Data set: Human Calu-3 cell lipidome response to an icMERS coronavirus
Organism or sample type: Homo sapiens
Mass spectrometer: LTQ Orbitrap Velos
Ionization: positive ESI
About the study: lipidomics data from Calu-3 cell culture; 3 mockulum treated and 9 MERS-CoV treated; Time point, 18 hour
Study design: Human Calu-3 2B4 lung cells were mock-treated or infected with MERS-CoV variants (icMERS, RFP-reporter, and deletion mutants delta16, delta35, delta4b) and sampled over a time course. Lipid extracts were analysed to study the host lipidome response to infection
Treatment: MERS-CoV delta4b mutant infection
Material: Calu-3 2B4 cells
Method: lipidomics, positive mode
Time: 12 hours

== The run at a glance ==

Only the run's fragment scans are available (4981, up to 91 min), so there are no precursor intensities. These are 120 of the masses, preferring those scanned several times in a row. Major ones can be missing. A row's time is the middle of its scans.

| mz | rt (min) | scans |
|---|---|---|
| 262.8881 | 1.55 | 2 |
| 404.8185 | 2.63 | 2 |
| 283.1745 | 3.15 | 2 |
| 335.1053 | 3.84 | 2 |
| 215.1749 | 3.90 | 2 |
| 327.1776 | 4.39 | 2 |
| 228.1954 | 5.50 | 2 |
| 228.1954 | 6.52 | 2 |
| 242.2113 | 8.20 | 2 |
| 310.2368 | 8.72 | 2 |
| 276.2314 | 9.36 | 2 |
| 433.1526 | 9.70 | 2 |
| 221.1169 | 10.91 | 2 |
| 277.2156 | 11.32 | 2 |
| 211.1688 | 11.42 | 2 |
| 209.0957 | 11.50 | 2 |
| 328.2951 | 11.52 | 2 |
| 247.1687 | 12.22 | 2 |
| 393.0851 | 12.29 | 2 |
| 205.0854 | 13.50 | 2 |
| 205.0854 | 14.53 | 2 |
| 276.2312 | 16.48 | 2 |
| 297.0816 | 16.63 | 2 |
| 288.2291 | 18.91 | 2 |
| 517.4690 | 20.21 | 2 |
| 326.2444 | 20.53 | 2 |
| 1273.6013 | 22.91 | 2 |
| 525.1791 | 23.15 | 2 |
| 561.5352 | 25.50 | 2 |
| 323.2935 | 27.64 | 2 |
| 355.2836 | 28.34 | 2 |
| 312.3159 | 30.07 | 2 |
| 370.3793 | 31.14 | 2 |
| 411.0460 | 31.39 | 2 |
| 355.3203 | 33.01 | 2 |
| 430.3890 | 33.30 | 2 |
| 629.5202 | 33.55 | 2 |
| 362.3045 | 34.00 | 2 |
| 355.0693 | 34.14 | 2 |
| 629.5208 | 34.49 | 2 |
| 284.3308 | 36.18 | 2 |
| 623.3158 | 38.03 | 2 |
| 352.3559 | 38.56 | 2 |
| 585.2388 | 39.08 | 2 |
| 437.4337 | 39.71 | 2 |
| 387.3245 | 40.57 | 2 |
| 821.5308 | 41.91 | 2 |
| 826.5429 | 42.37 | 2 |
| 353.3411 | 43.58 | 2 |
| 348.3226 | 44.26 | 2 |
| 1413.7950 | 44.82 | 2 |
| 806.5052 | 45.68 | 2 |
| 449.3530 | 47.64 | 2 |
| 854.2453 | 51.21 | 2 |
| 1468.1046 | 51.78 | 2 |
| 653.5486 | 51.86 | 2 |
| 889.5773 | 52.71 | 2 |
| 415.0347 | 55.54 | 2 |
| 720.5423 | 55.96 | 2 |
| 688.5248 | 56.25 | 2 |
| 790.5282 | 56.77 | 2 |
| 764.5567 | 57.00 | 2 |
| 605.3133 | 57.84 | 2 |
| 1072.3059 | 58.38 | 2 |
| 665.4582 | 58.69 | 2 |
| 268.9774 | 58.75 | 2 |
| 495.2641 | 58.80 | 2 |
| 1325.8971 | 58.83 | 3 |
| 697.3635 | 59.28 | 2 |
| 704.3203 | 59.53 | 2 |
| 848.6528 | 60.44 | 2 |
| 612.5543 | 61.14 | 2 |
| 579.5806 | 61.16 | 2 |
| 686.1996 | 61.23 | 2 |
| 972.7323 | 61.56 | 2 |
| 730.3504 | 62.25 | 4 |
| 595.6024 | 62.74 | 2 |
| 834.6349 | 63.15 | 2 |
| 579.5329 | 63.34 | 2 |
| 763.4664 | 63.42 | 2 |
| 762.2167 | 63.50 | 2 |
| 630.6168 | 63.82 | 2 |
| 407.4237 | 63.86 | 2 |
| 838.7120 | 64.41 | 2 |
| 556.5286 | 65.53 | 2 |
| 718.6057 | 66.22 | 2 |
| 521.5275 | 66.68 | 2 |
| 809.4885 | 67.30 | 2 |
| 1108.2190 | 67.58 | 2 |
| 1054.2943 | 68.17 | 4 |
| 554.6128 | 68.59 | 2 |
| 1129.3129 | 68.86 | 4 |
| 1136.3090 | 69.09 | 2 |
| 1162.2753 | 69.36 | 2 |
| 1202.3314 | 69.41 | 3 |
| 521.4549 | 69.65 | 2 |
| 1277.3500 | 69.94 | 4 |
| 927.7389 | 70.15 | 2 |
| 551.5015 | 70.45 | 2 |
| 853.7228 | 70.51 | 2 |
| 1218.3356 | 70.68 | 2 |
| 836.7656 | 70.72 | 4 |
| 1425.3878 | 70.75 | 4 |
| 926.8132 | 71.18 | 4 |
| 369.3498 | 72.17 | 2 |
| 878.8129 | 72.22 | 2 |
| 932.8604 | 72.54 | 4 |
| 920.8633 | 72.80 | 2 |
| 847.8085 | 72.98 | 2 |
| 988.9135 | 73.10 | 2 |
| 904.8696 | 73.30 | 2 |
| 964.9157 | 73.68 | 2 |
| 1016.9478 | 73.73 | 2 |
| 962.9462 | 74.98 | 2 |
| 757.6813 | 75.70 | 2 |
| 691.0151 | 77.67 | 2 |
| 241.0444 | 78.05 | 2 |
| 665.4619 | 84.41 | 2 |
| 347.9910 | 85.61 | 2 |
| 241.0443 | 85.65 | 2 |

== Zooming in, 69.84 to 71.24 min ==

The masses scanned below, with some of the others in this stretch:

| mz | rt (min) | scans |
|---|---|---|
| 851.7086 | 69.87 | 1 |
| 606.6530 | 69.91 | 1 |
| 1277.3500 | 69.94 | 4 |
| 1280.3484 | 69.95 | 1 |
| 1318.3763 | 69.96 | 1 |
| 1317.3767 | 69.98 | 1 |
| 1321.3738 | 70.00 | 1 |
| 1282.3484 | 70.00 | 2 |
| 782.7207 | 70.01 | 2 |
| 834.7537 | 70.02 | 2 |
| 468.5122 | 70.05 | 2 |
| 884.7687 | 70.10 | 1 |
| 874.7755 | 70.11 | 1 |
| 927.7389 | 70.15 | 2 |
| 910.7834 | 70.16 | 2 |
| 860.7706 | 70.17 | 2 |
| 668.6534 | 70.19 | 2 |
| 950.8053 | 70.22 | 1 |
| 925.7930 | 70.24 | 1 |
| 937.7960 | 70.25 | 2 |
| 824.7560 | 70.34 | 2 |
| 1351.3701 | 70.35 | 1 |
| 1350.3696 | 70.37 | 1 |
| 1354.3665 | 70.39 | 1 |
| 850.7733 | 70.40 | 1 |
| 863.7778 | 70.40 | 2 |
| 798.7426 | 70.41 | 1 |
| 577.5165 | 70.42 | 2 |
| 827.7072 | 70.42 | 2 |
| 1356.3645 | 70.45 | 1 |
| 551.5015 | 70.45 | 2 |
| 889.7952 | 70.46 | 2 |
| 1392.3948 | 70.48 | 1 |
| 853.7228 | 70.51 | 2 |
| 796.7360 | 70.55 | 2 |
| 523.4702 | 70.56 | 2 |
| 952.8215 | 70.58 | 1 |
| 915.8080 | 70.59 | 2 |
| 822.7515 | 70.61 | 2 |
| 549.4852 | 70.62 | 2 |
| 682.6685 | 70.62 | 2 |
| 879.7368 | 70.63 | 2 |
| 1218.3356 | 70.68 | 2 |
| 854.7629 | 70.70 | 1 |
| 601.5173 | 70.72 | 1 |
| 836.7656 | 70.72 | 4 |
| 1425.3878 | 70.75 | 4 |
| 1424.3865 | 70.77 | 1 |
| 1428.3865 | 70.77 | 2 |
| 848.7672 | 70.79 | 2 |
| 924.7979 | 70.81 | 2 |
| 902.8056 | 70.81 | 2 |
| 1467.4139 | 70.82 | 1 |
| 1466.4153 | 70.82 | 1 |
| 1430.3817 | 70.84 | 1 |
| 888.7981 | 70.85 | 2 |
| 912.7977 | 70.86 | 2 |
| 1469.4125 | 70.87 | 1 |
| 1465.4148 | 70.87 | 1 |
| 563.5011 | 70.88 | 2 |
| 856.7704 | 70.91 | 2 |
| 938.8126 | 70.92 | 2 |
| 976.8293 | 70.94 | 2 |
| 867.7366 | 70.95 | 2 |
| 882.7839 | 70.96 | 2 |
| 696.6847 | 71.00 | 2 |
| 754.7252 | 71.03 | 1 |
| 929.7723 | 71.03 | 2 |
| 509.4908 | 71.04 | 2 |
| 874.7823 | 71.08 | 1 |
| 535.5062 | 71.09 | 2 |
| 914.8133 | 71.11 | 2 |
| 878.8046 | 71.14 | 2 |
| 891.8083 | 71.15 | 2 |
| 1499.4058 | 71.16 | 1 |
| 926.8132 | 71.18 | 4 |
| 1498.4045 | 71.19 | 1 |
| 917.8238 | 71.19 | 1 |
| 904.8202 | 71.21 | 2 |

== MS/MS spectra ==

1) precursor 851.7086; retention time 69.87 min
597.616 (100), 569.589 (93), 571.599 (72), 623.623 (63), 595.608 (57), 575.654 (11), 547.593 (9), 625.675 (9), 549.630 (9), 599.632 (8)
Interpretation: Ion formula C53H96NaO6+; adduct and structure open. This scan alone may not settle the call.

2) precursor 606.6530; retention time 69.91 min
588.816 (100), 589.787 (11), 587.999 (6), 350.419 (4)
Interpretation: Reads as inorganic or metal-containing ion.

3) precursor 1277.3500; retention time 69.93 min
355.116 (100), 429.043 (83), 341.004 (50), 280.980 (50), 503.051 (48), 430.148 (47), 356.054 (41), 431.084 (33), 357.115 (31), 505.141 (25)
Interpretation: Reads as siloxane background ion. This scan alone may not settle the call.

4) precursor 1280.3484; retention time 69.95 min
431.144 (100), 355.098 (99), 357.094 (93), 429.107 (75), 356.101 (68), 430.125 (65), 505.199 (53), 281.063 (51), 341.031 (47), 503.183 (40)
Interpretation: Reads as siloxane background ion. This scan alone may not settle the call.

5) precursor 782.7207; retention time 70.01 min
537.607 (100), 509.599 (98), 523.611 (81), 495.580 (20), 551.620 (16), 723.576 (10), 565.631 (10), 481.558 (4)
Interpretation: Ion formula C48H96NO6+; adduct and structure open.

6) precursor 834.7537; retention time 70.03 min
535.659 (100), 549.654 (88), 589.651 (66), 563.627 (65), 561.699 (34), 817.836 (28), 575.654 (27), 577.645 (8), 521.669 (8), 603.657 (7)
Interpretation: Ion formula probably C52H100NO6+. This scan alone may not settle the call.

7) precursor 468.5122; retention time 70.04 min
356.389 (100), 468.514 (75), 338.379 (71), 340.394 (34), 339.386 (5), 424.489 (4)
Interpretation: Ion C31H66NO+, likely [M]+ of C31H66NO; structure open.

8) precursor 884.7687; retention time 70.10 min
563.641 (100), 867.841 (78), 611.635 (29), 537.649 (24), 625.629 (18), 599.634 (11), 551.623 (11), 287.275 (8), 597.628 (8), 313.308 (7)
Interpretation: Ion formula probably C56H102NO6+. This scan alone may not settle the call.

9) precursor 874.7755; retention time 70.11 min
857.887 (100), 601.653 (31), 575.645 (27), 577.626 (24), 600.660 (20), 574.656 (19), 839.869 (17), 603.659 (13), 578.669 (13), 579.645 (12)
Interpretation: Ion formula probably C55H102NO6+. The selected precursor is its M+2 isotope peak.

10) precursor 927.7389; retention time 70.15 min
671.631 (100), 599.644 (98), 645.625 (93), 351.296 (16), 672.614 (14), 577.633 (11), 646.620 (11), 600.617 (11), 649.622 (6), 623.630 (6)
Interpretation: Ion formula C59H100NaO6+; adduct and structure open. This scan alone may not settle the call.

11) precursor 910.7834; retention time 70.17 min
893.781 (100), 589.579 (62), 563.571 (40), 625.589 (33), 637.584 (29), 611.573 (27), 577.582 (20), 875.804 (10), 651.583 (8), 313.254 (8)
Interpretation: Ion formula probably C58H104NO6+.

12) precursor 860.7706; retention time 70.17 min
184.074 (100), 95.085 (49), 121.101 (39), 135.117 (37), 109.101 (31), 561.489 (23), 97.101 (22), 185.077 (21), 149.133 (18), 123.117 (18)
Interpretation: Small ions: 135.117 C10H15+, 121.101 C9H13+, 109.101 C8H13+, 97.101 C7H13+, 95.085 C7H11+.

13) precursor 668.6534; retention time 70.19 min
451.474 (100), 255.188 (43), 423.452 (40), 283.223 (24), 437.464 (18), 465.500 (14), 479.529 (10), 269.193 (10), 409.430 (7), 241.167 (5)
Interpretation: Ion formula probably C42H86NO4+. This scan alone may not settle the call. Some main peaks are unassigned, so the spectrum may be mixed.

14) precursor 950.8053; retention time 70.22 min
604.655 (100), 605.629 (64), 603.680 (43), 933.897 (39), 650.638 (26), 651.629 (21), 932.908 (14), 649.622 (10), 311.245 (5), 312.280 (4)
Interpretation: Ion formula probably C61H106NO6+. The selected precursor is its M+2 isotope peak.

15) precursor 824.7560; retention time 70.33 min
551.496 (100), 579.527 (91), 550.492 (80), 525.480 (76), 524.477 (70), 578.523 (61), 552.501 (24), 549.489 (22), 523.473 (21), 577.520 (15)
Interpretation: Unassigned.

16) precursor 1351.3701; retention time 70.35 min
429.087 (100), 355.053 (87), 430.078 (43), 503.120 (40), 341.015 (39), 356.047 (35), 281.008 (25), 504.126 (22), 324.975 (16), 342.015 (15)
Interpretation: Reads as siloxane background ion. This scan alone may not settle the call.

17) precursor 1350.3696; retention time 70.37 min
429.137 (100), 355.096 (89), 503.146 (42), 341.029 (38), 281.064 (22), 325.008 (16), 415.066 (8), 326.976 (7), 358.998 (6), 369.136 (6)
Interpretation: Reads as siloxane background ion. This scan alone may not settle the call.

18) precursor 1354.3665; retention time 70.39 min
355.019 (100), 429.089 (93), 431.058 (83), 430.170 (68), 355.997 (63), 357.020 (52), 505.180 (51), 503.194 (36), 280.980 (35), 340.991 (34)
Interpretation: Reads as siloxane background ion. This scan alone may not settle the call.

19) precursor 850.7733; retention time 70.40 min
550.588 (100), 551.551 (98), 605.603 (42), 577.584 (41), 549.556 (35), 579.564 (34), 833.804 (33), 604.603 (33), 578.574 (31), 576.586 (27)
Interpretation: Ion formula probably C53H102NO6+. The selected precursor is its M+2 isotope peak.

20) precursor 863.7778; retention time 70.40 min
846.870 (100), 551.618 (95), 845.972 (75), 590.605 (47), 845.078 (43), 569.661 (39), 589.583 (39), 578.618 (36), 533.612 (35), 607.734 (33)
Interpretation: Ion formula probably C53H103N2O6+. Another ion of the same compound would help confirm this.

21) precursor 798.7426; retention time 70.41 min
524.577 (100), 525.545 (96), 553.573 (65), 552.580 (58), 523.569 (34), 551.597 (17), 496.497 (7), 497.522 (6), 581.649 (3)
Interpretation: Ion formula probably C49H98NO6+. The selected precursor is its M+2 isotope peak.

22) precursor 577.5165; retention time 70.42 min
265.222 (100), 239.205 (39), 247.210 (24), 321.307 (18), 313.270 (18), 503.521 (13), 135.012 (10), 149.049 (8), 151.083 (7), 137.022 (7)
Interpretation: Ion formula probably C37H69O4+. Some main peaks are unassigned, so the spectrum may be mixed.

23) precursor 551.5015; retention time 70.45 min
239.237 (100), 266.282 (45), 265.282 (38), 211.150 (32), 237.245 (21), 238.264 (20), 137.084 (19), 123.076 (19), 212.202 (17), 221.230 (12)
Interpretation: Ion formula probably C35H67O4+.

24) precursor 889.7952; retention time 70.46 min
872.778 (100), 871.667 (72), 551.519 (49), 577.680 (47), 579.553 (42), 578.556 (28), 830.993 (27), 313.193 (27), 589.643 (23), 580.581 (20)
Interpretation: Ion formula probably C55H105N2O6+. Another ion of the same compound would help confirm this.

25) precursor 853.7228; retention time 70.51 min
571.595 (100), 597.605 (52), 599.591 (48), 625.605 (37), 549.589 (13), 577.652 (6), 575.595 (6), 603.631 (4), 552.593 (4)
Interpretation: Ion formula C53H98NaO6+; adduct and structure open. This scan alone may not settle the call.

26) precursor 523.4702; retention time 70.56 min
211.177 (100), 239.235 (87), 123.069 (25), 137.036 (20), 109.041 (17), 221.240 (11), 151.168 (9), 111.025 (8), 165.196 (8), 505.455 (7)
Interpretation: Ion formula C33H63O4+; adduct and structure open. This scan alone may not settle the call.

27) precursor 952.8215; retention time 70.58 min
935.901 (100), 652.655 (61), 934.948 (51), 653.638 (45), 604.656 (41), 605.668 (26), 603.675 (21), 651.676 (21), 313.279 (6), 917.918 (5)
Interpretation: Ion formula probably C61H108NO6+. The selected precursor is its M+2 isotope peak.

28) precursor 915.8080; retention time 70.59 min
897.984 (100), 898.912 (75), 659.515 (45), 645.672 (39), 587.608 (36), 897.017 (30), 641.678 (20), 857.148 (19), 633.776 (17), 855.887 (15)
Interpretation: Ion formula probably C57H107N2O6+. Another ion of the same compound would help confirm this.

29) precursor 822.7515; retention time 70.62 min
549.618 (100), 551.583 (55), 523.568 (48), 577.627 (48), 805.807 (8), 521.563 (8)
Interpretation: Ion formula probably C51H100NO6+. This scan alone may not settle the call.

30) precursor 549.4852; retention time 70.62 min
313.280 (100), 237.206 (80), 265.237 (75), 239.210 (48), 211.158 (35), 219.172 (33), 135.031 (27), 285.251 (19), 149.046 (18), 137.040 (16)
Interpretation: Ion formula probably C35H65O4+. This scan alone may not settle the call. Some main peaks are unassigned, so the spectrum may be mixed.

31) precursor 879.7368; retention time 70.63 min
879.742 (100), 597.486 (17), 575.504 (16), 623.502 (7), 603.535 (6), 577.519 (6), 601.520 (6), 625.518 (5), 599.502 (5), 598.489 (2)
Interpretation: Ion C55H100NaO6+, likely [M+Na]+ of C55H100O6; structure open.

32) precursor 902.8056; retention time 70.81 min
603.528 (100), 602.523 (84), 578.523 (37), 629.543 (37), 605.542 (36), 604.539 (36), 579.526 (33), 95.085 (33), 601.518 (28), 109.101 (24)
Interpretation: Small ions: 109.101 C8H13+, 95.085 C7H11+.

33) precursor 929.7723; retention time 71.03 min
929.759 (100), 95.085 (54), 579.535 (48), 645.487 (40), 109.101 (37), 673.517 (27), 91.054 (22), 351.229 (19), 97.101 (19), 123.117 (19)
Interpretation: Small ions: 123.117 C9H15+, 109.101 C8H13+, 97.101 C7H13+, 95.085 C7H11+, 91.054 C7H7+. Commonly read as 91.054 (benzyl or tropylium), though other structures fit.

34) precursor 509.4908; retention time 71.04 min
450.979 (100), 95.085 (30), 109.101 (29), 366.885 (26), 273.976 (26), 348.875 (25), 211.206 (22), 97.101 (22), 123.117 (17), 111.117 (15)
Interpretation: Small ions: 123.117 C9H15+, 111.117 C8H15+, 109.101 C8H13+, 97.101 C7H13+, 95.085 C7H11+.

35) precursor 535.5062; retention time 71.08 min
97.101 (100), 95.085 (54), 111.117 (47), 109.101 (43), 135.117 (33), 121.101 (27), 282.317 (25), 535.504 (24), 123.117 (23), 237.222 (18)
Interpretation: Ion formula probably C35H67O3+.

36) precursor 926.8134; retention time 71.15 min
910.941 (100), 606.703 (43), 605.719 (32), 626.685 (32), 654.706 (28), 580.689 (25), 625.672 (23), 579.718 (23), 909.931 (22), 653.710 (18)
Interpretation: Ion formula probably C59H108NO6+.

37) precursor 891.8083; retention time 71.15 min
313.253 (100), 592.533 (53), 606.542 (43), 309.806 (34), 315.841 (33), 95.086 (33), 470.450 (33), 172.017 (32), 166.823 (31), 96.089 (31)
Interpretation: Ion formula probably C55H107N2O6+. Another ion of the same compound would help confirm this.

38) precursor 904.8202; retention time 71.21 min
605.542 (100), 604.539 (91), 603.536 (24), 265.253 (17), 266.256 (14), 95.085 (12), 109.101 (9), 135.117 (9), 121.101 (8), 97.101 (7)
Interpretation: Small ions: 135.117 C10H15+, 121.101 C9H13+, 109.101 C8H13+, 97.101 C7H13+, 95.085 C7H11+.

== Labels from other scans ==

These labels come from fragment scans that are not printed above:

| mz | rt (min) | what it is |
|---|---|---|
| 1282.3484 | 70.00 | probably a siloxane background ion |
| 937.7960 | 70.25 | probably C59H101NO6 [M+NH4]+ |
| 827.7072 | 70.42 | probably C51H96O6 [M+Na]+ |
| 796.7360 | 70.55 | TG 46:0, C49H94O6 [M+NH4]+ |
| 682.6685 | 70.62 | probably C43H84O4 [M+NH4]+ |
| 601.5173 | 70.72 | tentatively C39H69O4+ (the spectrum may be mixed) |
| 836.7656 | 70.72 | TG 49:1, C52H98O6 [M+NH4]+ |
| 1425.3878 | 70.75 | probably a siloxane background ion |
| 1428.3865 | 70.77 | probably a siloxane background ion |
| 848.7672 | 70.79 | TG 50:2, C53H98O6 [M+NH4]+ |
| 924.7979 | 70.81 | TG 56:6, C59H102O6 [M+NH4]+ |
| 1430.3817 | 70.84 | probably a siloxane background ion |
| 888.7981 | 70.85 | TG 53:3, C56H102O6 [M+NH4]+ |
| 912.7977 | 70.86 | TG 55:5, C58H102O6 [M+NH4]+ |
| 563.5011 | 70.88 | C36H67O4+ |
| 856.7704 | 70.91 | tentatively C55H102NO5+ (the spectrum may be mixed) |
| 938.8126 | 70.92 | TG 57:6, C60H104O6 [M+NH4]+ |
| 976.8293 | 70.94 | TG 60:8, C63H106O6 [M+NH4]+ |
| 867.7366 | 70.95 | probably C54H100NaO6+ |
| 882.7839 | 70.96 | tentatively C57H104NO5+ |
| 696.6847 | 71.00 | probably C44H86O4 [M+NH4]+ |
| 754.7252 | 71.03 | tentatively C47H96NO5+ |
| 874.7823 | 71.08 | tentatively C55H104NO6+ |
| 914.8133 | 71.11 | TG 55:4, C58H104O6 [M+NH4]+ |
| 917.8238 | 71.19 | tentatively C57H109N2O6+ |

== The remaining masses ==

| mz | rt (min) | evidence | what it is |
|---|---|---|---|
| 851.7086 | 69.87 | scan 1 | probably C53H96NaO6+ |
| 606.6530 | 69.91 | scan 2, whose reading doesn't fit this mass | no label |
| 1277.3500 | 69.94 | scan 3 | probably a siloxane background ion |
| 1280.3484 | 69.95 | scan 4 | probably a siloxane background ion |
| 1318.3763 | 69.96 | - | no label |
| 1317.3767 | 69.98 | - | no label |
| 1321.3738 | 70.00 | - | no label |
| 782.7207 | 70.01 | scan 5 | probably C48H96NO6+ |
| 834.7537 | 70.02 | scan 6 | tentatively C52H100NO6+ |
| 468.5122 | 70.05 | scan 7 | probably C31H66NO [M]+ |
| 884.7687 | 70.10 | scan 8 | tentatively C56H102NO6+ |
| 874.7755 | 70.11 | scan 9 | perhaps an isotope peak of C55H102NO6+ |
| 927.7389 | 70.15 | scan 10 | probably C59H100NaO6+ |
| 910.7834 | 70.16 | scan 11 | tentatively C58H104NO6+ |
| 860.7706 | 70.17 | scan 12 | no label |
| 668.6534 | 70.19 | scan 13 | tentatively C42H86NO4+ (the spectrum may be mixed) |
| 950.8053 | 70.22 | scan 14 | perhaps an isotope peak of C61H106NO6+ |
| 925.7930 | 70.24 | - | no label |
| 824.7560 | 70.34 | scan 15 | no label |
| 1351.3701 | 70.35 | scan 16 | probably a siloxane background ion |
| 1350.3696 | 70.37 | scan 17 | probably a siloxane background ion |
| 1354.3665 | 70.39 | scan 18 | probably a siloxane background ion |
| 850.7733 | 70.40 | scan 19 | perhaps an isotope peak of C53H102NO6+ |
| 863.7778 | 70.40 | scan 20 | tentatively C53H103N2O6+ |
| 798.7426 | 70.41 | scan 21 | perhaps an isotope peak of C49H98NO6+ |
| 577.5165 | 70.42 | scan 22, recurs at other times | tentatively C37H69O4+ (the spectrum may be mixed) (perhaps background, or a peak's tail) |
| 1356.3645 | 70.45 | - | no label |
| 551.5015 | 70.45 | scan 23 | tentatively C35H67O4+ |
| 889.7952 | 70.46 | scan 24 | tentatively C55H105N2O6+ |
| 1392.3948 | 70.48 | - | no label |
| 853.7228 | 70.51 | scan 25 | probably C53H98NaO6+ |
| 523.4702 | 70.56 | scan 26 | probably C33H63O4+ |
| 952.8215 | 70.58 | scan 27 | perhaps an isotope peak of C61H108NO6+ |
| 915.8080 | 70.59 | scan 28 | tentatively C57H107N2O6+ |
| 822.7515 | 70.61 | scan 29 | tentatively C51H100NO6+ |
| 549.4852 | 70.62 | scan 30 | tentatively C35H65O4+ (the spectrum may be mixed) |
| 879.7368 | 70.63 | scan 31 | probably C55H100O6 [M+Na]+ |
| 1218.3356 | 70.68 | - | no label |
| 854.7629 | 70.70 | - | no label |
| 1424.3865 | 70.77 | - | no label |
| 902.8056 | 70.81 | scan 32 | no label |
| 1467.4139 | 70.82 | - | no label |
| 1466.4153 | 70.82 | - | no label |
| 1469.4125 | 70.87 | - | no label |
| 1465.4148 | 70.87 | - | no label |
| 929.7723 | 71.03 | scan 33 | no label |
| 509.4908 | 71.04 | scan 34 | no label |
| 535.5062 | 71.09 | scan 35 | tentatively C35H67O3+ |
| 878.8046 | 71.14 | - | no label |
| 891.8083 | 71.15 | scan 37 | tentatively C55H107N2O6+ |
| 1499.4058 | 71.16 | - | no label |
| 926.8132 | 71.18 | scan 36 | tentatively C59H108NO6+ |
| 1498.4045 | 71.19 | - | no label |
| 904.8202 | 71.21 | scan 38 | no label |